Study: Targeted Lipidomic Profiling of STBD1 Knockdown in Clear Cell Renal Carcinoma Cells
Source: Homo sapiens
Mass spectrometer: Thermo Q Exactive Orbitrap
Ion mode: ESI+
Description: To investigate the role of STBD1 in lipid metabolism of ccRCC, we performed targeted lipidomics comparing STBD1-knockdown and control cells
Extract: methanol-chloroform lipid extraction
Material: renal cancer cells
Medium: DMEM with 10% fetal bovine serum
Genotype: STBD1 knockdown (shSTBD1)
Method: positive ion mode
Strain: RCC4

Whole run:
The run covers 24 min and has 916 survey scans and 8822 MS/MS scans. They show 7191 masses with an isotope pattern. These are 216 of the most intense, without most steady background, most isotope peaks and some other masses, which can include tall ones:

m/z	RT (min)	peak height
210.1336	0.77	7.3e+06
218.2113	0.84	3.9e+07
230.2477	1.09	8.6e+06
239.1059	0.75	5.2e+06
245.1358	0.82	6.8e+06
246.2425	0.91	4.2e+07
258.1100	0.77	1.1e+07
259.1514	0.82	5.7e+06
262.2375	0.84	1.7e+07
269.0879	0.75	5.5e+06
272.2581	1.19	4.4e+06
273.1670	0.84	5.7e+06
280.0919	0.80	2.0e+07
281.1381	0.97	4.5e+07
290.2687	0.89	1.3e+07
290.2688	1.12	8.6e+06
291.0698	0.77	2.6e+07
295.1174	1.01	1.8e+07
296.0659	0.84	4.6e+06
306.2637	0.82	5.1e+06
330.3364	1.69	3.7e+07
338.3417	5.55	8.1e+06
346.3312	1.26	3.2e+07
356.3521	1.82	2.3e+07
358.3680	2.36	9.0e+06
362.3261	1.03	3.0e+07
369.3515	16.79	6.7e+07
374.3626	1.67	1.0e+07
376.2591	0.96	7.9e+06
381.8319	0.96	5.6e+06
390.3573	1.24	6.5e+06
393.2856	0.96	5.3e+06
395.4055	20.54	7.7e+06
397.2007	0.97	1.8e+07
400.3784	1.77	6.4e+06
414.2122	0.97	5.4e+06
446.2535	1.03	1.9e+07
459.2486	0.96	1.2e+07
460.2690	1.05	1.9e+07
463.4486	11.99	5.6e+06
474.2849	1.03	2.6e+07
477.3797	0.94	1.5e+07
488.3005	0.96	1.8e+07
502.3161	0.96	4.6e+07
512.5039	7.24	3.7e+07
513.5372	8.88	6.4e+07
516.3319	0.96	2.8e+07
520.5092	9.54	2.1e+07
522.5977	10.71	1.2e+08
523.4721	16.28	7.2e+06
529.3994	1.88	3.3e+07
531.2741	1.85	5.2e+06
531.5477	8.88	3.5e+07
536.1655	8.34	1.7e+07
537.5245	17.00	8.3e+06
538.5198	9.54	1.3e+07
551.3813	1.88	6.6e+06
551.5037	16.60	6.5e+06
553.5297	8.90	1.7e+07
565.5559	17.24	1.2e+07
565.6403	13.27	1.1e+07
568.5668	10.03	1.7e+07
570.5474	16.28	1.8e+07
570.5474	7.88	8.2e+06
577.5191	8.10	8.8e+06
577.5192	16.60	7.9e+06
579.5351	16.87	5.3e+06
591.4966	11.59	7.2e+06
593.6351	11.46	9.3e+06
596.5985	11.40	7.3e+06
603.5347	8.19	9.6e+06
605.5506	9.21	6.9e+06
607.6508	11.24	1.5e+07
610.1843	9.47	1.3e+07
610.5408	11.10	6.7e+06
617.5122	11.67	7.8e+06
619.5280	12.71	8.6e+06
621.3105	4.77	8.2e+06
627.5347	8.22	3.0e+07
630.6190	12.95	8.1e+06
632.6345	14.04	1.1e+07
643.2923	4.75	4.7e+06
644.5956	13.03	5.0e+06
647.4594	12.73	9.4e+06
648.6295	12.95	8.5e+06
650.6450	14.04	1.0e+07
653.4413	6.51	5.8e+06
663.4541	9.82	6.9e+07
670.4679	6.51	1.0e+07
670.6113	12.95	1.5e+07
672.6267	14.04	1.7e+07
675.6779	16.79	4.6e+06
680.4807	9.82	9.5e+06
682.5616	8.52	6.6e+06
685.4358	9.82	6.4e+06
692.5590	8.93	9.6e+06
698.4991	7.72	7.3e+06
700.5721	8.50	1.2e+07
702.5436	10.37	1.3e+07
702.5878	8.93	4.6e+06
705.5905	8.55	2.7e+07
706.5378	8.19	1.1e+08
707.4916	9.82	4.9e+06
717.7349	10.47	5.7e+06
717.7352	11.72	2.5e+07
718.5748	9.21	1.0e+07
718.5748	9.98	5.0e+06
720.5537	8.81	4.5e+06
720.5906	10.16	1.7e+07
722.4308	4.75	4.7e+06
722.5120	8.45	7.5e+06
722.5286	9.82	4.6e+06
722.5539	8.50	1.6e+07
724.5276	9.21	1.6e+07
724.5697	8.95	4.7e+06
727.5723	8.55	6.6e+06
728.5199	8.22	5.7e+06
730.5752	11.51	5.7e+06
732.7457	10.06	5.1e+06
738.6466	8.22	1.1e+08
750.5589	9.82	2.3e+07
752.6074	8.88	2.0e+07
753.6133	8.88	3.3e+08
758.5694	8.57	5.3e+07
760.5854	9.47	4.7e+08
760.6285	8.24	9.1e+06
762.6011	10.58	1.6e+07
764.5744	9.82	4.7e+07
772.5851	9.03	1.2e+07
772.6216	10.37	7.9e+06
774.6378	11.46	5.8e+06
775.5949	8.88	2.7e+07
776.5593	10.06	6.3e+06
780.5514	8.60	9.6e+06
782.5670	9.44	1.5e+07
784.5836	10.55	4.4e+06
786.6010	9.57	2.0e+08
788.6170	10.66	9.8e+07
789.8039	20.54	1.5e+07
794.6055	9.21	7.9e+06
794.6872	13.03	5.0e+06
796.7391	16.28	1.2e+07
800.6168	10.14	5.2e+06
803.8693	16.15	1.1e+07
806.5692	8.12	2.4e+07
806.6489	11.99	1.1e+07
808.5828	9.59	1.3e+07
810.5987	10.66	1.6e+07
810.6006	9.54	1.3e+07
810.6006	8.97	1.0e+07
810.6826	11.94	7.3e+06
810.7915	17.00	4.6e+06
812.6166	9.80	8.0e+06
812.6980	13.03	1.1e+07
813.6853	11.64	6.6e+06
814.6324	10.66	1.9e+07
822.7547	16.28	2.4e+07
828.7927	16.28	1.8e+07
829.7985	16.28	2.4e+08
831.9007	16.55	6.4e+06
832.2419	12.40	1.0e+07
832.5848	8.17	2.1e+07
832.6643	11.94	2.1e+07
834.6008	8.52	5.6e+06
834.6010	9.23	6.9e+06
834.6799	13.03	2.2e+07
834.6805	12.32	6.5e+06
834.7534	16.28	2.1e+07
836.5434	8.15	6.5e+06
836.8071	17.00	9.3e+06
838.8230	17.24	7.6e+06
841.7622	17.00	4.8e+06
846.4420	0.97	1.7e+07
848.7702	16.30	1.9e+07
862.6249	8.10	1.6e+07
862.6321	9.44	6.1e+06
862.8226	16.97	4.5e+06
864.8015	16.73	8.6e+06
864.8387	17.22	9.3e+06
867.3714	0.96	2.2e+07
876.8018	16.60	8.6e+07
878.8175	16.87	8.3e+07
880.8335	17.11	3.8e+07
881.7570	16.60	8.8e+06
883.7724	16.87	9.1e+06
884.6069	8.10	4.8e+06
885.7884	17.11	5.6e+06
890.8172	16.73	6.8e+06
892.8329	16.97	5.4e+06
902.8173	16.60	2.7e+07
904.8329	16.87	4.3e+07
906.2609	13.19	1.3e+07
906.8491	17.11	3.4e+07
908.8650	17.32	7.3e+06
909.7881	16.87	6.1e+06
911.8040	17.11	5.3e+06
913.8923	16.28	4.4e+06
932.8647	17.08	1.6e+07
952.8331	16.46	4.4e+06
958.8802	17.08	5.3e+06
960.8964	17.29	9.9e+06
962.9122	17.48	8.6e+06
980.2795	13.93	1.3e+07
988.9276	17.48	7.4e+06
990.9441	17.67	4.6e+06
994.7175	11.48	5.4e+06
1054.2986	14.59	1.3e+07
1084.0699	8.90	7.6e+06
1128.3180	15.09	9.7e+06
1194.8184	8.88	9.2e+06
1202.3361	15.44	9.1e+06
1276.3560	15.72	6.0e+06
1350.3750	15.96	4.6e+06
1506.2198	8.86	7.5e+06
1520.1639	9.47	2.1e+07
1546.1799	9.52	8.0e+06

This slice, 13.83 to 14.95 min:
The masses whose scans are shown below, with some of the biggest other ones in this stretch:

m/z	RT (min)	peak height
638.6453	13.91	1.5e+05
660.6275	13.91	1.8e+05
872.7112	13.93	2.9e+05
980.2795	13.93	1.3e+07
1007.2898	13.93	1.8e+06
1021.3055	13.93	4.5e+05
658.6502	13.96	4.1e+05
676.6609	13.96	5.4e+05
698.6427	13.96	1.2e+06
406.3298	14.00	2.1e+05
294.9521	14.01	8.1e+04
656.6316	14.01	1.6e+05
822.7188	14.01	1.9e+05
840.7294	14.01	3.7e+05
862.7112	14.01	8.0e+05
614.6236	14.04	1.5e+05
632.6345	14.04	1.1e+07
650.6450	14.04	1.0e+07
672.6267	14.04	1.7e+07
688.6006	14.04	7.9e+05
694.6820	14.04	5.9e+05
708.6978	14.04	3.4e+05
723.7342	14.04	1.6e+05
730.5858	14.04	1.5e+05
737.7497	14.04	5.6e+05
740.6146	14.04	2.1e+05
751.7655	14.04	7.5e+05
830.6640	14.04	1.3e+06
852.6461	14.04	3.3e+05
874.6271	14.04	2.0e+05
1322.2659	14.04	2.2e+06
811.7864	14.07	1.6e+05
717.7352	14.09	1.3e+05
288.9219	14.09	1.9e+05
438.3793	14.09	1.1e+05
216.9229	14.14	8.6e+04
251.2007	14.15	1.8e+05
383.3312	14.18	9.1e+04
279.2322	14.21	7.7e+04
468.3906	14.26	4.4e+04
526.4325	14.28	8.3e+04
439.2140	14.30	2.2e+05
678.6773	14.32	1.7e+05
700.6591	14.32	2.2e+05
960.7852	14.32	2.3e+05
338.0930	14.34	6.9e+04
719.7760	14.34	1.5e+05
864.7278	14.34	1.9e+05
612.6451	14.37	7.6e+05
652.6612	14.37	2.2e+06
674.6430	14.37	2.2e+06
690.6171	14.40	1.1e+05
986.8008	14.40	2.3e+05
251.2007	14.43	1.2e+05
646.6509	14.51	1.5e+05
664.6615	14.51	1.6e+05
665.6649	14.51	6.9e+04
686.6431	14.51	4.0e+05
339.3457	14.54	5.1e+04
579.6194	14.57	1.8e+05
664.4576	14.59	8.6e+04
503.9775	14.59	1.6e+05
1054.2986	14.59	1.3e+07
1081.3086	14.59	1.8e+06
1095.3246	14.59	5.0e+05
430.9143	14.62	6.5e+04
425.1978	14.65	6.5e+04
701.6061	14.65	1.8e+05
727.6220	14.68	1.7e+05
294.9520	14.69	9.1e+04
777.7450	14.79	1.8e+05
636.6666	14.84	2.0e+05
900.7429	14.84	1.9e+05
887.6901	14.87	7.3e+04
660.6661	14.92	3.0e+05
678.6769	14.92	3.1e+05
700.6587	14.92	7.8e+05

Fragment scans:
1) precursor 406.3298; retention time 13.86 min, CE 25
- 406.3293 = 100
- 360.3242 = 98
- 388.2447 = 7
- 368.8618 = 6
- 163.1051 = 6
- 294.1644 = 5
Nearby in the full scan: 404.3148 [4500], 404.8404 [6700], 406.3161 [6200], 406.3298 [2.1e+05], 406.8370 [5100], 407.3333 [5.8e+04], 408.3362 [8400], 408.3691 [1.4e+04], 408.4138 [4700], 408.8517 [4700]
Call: Tentative composition C23H45NNaO3+. This scan alone may not settle the call. Estimated probability 0.90.
Peak assignments:
- 406.3293 precursor
- 360.3242 C22H43NNaO+ (CH2O2 lost)
Structure candidates for C23H45NO3 [M+Na]+, most likely first:
- Serinolamide A, CCCCCCCCCCCCCC=CCCC(=O)N(C)C(CO)COC, p=0.21
- 11-(dodecanoylamino)undecanoic acid, CCCCCCCCCCCC(=O)NCCCCCCCCCCC(=O)O, p=0.03
- not listed, p=0.76

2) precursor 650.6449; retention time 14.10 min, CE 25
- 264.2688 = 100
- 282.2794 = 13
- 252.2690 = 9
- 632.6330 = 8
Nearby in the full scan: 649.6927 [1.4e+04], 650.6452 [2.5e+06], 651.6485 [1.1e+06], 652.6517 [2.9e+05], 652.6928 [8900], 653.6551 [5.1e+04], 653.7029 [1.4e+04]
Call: ceramide; Cer 18:1;O2/24:0; C42H83NO3; [M+H]+.
Peak assignments:
- 252.2690 C17H34N+

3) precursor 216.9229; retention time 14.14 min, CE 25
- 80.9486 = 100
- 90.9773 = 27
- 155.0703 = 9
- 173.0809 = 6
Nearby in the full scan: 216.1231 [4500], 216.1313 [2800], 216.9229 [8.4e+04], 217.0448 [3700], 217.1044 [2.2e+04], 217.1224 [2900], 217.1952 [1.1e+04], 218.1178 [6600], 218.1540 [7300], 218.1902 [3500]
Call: Reads as salt cluster ion (C2H2O4ClNa4+). Estimated probability 0.97.

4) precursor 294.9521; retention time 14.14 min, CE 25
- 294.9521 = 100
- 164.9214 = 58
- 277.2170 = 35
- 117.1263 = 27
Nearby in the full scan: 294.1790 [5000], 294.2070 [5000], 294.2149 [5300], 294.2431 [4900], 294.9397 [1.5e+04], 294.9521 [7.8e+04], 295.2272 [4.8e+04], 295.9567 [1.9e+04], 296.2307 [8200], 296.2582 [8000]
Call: Reads as inorganic or metal-containing ion. This scan alone may not settle the call. Estimated probability 0.78.

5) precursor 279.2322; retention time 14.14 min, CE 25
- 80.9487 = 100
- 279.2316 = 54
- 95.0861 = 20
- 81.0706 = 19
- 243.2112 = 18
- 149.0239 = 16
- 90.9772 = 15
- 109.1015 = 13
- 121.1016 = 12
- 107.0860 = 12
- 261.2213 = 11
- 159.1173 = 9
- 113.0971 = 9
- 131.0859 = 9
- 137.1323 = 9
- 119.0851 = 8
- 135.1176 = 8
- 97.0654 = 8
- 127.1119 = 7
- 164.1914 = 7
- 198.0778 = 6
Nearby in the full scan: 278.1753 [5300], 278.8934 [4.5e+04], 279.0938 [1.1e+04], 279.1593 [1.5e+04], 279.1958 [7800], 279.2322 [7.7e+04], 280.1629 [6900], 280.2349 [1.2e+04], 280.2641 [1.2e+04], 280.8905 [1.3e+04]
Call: By mass alone: 135.1176 C10H15+, 121.1016 C9H13+, 113.0971 C7H13O+, 109.1015 C8H13+, 107.0860 C8H11+, 97.0654 C6H9O+, 95.0861 C7H11+, 81.0706 C6H9+. The spectrum may be mixed.

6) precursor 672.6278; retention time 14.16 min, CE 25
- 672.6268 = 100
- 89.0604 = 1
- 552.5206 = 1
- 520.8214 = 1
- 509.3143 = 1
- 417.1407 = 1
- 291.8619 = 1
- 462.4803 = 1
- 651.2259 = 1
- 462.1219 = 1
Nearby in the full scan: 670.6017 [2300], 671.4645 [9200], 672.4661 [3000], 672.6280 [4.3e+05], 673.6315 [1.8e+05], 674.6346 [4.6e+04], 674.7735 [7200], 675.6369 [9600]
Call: Comes out with scan 2, and the two masses fit one molecule, C42H83NO3, as [M+H]+ there and [M+Na]+ here. The ion is then C42H83NNaO3+.

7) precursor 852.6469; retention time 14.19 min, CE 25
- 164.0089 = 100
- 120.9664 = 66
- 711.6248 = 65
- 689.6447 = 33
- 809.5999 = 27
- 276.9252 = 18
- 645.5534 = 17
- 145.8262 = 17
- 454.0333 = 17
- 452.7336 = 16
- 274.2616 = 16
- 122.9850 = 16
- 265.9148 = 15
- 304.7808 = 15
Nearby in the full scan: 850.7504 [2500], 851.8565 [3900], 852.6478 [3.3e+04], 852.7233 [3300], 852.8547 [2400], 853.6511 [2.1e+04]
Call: Ion formula C47H92NNaO8P+; adduct and structure open. Another ion of the same compound would help confirm this.

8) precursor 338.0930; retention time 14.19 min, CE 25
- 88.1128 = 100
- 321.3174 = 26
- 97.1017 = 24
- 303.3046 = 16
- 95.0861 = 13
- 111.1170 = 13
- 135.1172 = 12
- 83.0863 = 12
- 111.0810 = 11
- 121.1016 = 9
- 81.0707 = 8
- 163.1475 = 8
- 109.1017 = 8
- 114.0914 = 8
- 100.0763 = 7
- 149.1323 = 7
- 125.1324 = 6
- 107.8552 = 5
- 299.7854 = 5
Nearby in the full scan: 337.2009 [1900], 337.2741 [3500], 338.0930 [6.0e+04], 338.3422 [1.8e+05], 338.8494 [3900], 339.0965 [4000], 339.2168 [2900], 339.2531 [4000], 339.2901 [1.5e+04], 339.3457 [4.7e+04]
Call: By mass alone: 135.1172 C10H15+, 121.1016 C9H13+, 111.1170 C8H15+, 111.0810 C7H11O+, 109.1017 C8H13+, 100.0763 C5H10NO+, 97.1017 C7H13+, 95.0861 C7H11+, 88.1128 C5H14N+, 83.0863 C6H11+, 81.0707 C6H9+. Ranked ion formulas (unconfirmed): C19H17NO3P+ 0.15. The spectrum may be mixed.

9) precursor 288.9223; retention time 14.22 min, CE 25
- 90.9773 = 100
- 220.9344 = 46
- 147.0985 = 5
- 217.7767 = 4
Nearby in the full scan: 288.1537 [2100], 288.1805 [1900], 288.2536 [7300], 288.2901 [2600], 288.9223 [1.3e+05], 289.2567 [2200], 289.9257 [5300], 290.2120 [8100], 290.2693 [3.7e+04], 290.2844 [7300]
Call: Reads as inorganic or metal-containing ion. Estimated probability 0.65.

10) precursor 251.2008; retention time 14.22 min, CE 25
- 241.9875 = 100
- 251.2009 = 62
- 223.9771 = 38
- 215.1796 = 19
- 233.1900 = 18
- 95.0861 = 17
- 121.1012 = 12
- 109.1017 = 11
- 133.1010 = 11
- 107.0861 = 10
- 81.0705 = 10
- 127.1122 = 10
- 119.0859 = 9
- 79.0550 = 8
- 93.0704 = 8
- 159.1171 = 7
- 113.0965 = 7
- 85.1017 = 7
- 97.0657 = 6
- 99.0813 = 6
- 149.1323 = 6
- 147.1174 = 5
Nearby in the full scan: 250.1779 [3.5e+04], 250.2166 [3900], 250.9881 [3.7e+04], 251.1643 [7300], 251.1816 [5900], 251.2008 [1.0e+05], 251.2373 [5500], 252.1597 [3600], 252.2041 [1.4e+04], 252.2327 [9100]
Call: Ion formula C16H27O2+; adduct and structure open.

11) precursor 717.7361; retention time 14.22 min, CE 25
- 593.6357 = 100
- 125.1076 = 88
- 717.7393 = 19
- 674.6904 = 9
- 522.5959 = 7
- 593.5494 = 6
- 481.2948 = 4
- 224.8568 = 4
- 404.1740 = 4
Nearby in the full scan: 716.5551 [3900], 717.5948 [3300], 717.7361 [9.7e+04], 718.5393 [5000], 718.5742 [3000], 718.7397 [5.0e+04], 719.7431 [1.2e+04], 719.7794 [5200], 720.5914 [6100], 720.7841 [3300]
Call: By mass alone: 125.1076 C7H13N2+. Ranked ion formulas (unconfirmed): C46H93N4O+ 0.13.

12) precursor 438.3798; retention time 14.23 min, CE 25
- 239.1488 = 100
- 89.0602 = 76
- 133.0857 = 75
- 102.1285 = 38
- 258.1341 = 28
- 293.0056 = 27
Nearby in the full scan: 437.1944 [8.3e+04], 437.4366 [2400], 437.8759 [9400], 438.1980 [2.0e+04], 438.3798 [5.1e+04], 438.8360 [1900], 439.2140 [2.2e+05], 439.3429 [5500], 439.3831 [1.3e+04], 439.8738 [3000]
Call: Tentative composition C23H52NO6+. Estimated probability 0.74. Likely class: Organooxygen compounds. This scan alone may not settle the call.

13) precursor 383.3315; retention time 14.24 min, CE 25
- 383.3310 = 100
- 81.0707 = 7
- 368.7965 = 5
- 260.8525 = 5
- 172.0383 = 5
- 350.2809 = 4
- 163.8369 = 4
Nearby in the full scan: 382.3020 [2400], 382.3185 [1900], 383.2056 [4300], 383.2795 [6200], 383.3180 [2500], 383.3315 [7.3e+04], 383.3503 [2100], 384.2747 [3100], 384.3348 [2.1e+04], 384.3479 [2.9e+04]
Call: Ion formula C27H43O+; adduct and structure open. This scan alone may not settle the call.

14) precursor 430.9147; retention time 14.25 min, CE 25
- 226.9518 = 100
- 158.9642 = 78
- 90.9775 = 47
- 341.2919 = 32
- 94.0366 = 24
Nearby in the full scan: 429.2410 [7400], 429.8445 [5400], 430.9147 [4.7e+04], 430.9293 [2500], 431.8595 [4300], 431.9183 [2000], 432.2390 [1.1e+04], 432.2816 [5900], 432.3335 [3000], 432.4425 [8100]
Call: Reads as salt cluster ion. Estimated probability 0.65.

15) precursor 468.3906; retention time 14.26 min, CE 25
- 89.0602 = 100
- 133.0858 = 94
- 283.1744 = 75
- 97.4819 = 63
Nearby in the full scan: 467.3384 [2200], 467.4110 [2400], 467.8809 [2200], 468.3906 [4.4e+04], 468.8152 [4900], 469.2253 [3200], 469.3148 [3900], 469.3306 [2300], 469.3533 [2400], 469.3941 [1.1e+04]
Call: Tentative composition C24H54NO7+. This spectrum alone may not be enough to confirm it. Estimated probability 0.54.

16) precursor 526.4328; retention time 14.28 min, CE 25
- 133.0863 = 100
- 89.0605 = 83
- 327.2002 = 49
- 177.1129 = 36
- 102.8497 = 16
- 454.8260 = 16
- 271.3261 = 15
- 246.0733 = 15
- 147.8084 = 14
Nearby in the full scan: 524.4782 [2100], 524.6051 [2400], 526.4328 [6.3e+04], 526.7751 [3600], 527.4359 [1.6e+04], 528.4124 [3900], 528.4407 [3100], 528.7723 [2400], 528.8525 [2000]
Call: Tentative composition C27H60NO8+. Estimated probability 0.80. Likely class: Organooxygen compounds. This scan alone may not settle the call.
Structure candidates for C27H56O8 [M+NH4]+, most likely first:
- CCCCCCCCCCCCCOCCOCCOCCOCCOCCOCCOCCO, p=0.19
- not listed, p=0.81

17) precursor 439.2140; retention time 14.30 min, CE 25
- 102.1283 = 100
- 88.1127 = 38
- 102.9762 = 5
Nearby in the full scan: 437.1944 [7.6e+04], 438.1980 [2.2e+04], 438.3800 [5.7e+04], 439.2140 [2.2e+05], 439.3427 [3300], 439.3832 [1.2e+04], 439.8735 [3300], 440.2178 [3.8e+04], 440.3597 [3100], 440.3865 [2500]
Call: By mass alone: 102.1283 C6H16N+, 88.1127 C5H14N+.

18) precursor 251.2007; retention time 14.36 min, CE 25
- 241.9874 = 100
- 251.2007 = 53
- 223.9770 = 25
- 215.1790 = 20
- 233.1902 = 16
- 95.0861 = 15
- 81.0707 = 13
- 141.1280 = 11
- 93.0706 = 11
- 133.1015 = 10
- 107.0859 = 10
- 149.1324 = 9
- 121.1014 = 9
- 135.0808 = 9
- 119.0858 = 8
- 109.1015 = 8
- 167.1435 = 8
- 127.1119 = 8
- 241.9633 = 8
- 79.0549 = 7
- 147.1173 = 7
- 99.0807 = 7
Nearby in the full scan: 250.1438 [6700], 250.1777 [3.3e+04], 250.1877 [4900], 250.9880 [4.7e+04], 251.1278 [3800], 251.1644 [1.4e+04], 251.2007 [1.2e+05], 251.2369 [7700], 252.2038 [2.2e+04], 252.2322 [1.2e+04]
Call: Ion formula C16H27O2+; adduct and structure open.

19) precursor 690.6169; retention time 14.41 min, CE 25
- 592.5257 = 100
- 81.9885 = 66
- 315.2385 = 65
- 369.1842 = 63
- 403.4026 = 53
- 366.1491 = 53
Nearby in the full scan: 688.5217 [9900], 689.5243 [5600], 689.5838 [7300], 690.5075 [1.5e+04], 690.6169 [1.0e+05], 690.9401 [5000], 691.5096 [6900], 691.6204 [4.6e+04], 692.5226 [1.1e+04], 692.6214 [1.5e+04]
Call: Ion formula C42H85KNO3+; adduct and structure open. Another ion of the same compound would help confirm this.

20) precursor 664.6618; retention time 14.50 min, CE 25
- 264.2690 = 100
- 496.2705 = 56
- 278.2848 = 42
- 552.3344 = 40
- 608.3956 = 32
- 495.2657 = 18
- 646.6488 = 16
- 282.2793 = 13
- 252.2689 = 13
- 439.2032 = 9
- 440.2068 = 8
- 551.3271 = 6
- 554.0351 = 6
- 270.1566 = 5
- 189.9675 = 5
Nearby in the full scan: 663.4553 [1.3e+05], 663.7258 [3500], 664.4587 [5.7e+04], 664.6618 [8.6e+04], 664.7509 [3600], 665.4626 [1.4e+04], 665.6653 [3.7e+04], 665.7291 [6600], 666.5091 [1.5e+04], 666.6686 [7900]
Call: ceramide; Cer 43:1;O2; C43H85NO3; [M+H]+.
Peak assignments:
- 278.2848 C19H36N+
- 264.2690 C18H34N+

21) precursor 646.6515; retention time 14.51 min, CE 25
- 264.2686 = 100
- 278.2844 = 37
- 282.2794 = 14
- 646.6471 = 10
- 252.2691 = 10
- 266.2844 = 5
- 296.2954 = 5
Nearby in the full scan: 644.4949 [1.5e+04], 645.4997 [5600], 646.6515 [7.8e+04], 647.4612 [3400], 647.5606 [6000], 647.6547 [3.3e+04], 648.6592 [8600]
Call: Elutes with scan 20, and together they fit one molecule, C43H85NO3, as [M+H]+ there and [M+H-H2O]+ here. The ion is then C43H84NO2+.

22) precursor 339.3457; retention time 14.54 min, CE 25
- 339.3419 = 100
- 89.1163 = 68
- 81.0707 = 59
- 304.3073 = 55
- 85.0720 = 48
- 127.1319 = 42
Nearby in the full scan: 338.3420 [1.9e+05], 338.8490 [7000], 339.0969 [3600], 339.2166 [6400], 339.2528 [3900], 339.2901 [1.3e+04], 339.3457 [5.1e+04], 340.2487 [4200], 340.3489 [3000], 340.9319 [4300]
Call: Ion formula C22H44NO+; adduct and structure open. What was isolated is the M+1 isotope of that ion.

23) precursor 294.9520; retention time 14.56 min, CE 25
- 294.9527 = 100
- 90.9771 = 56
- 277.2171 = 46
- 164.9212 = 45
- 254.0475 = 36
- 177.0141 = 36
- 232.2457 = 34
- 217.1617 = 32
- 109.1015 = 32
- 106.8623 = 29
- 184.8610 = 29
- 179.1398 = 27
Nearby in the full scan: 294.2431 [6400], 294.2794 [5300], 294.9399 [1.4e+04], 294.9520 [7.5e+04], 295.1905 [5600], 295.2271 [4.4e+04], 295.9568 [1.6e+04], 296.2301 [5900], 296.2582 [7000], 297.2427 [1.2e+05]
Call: Reads as inorganic or metal-containing ion. This scan alone may not settle the call. Estimated probability 0.78.

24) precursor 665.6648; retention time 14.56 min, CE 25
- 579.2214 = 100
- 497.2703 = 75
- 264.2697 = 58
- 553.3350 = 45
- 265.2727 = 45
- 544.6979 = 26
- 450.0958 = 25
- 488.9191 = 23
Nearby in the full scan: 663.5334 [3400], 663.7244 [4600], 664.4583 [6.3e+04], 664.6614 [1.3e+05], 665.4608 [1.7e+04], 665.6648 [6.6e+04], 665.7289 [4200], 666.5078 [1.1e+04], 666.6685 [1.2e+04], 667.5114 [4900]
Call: Ion formula C43H86NO3+; adduct and structure open. What was isolated is the M+1 isotope of that ion.

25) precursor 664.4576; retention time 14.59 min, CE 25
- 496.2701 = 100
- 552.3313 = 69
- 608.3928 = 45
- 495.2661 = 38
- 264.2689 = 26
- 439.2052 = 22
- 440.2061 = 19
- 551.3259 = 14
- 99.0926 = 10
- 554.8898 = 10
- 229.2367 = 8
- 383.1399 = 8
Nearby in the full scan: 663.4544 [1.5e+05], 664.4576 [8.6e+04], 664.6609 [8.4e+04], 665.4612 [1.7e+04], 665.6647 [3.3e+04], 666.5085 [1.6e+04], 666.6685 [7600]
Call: Ion formula C42H64O4P+; adduct and structure open. What was isolated is the M+1 isotope of that ion.

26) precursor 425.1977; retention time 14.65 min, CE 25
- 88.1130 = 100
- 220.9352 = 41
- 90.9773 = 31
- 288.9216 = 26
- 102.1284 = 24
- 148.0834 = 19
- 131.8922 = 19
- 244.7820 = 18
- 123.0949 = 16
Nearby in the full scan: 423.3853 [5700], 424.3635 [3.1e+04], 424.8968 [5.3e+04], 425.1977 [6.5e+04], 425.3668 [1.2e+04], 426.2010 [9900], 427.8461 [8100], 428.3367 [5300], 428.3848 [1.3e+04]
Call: By mass alone: 102.1284 C6H16N+, 88.1130 C5H14N+.

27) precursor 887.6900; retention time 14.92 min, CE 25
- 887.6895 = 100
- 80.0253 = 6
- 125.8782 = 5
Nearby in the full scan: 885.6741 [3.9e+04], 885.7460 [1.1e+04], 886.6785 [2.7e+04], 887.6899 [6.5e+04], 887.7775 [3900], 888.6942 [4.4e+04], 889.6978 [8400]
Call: Tentatively Ubiquinol, COc1c(O)c(C)c(CC=C(C)CCC=C(C)CCC=C(C)CCC=C(C)CCC=C(C)CCC=C(C)CCC=C(C)CCC=C(C)CCC=C(C)CCC=C(C)C)c(O)c1OC (C59H92O4, [M+Na]+). Another ion of the same compound would help confirm this. Estimated probability 0.70.
Peak assignments:
- 887.6895 precursor
- 80.0253 C5H4O+•

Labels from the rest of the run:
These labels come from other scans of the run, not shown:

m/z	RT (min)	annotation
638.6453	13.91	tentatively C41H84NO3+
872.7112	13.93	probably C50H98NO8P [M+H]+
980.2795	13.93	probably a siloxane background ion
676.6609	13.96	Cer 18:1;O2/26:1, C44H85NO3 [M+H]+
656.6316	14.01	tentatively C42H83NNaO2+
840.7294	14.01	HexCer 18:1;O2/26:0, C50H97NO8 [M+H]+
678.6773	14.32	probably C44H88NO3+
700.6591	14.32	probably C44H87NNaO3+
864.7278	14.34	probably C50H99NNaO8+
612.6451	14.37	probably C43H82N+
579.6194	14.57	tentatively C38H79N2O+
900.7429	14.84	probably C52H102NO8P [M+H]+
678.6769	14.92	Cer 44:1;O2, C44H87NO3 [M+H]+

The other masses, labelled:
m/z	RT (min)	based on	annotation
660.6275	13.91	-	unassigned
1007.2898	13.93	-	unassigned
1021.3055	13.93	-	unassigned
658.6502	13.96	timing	probably [M+H-H2O]+ of the molecule that gives 676.6609 (Cer 18:1;O2/26:1)
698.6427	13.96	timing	probably [M+Na]+ of the molecule that gives 676.6609 (Cer 18:1;O2/26:1)
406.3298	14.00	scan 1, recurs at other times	tentatively C23H45NNaO3+ (perhaps background, or a peak's tail)
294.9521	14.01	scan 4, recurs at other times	probably an inorganic or metal-containing ion (perhaps background, or a peak's tail)
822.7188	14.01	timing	probably [M+H-H2O]+ of the molecule that gives 840.7294 (HexCer 18:1;O2/26:0)
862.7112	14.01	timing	probably [M+Na]+ of the molecule that gives 840.7294 (HexCer 18:1;O2/26:0)
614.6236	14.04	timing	probably [M+H-2H2O]+ of the molecule that gives 650.6450 (Cer 18:1;O2/24:0)
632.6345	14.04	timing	probably [M+H-H2O]+ of the molecule that gives 650.6450 (Cer 18:1;O2/24:0)
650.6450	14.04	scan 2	Cer 18:1;O2/24:0, C42H83NO3 [M+H]+
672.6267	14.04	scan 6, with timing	probably [M+Na]+ of the molecule that gives 650.6450 (Cer 18:1;O2/24:0)
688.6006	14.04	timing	probably [M+K]+ of the molecule that gives 650.6450 (Cer 18:1;O2/24:0)
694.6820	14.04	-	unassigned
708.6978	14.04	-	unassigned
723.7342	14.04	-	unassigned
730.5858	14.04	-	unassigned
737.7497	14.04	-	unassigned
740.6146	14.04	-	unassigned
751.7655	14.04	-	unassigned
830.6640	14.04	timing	probably [M+H]+ of the molecule that gives 852.6461 (C47H92NO8P)
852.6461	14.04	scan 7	probably C47H92NNaO8P+, which with 830.6640 and 874.6271 fits [M+Na]+ of C47H92NO8P
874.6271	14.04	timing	probably [M+2Na-H]+ of the molecule that gives 852.6461 (C47H92NO8P)
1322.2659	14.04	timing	probably [2M+Na]+ of the molecule that gives 650.6450 (Cer 18:1;O2/24:0)
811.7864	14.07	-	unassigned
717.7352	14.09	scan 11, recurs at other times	unassigned (perhaps background, or a peak's tail)
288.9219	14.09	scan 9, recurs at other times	probably an inorganic or metal-containing ion (perhaps background, or a peak's tail)
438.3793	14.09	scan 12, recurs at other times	tentatively C23H52NO6+ (perhaps background, or a peak's tail)
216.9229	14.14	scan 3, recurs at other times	probably a salt cluster ion (perhaps background, or a peak's tail)
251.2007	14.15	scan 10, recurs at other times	probably C16H27O2+ (perhaps background, or a peak's tail)
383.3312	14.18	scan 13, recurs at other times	probably C27H43O+ (perhaps background, or a peak's tail)
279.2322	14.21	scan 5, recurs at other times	unassigned (perhaps background, or a peak's tail)
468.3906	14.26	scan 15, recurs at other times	tentatively C24H54NO7+ (perhaps background, or a peak's tail)
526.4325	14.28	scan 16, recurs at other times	tentatively C27H60NO8+ (perhaps background, or a peak's tail)
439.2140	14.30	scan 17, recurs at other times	unassigned (perhaps background, or a peak's tail)
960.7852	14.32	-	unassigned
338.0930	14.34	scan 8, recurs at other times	unassigned (perhaps background, or a peak's tail)
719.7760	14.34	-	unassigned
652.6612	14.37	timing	probably [M+H]+ of the molecule that gives 690.6171 (C42H85NO3)
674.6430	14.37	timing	probably [M+Na]+ of the molecule that gives 690.6171 (C42H85NO3)
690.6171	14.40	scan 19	probably C42H85KNO3+, which with 652.6612 and 674.6430 fits [M+K]+ of C42H85NO3
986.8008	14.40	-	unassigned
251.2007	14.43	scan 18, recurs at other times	probably C16H27O2+ (perhaps background, or a peak's tail)
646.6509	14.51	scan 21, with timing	probably [M+H-H2O]+ of the molecule that gives 664.6615 (Cer 43:1;O2)
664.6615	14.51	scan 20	Cer 43:1;O2, C43H85NO3 [M+H]+
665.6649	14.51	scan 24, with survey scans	probably an isotope peak of 664.6615
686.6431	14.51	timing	probably [M+Na]+ of the molecule that gives 664.6615 (Cer 43:1;O2)
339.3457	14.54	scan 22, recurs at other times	perhaps an isotope peak of C22H44NO+ (perhaps background, or a peak's tail)
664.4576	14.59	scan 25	perhaps an isotope peak of C42H64O4P+
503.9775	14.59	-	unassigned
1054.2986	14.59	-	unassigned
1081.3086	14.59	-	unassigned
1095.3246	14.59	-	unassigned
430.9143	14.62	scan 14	probably a salt cluster ion
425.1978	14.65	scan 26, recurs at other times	unassigned (perhaps background, or a peak's tail)
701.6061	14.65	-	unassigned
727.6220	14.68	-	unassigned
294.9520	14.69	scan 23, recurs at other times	probably an inorganic or metal-containing ion (perhaps background, or a peak's tail)
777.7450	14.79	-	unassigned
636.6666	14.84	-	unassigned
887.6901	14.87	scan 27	tentatively Ubiquinol, C59H92O4 [M+Na]+
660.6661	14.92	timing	probably [M+H-H2O]+ of the molecule that gives 678.6769 (Cer 44:1;O2)
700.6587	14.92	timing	probably [M+Na]+ of the molecule that gives 678.6769 (Cer 44:1;O2)

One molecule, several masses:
- At 13.96 min, 3 masses probably come from one molecule, Cer 18:1;O2/26:1 (C44H85NO3): 676.6609 [M+H]+, 698.6427 [M+Na]+ and 658.6502 [M+H-H2O]+.
- At 14.01 min, 3 masses probably come from one molecule, HexCer 18:1;O2/26:0 (C50H97NO8): 840.7294 [M+H]+, 862.7112 [M+Na]+ and 822.7188 [M+H-H2O]+.
- At 14.04 min, 6 masses probably come from one molecule, Cer 18:1;O2/24:0 (C42H83NO3): 650.6450 [M+H]+, 672.6267 [M+Na]+, 688.6006 [M+K]+, 632.6345 [M+H-H2O]+, 614.6236 [M+H-2H2O]+ and 1322.2659 [2M+Na]+.
- At 14.04 min, 3 masses probably come from one molecule, C47H92NO8P: 852.6461 [M+Na]+, 830.6640 [M+H]+ and 874.6271 [M+2Na-H]+.
- At 14.40 min, 3 masses probably come from one molecule, C42H85NO3: 690.6171 [M+K]+, 652.6612 [M+H]+ and 674.6430 [M+Na]+.
- At 14.51 min, 3 masses probably come from one molecule, Cer 43:1;O2 (C43H85NO3): 664.6615 [M+H]+, 686.6431 [M+Na]+ and 646.6509 [M+H-H2O]+.
- At 14.92 min, 3 masses probably come from one molecule, Cer 44:1;O2 (C44H87NO3): 678.6769 [M+H]+, 700.6587 [M+Na]+ and 660.6661 [M+H-H2O]+.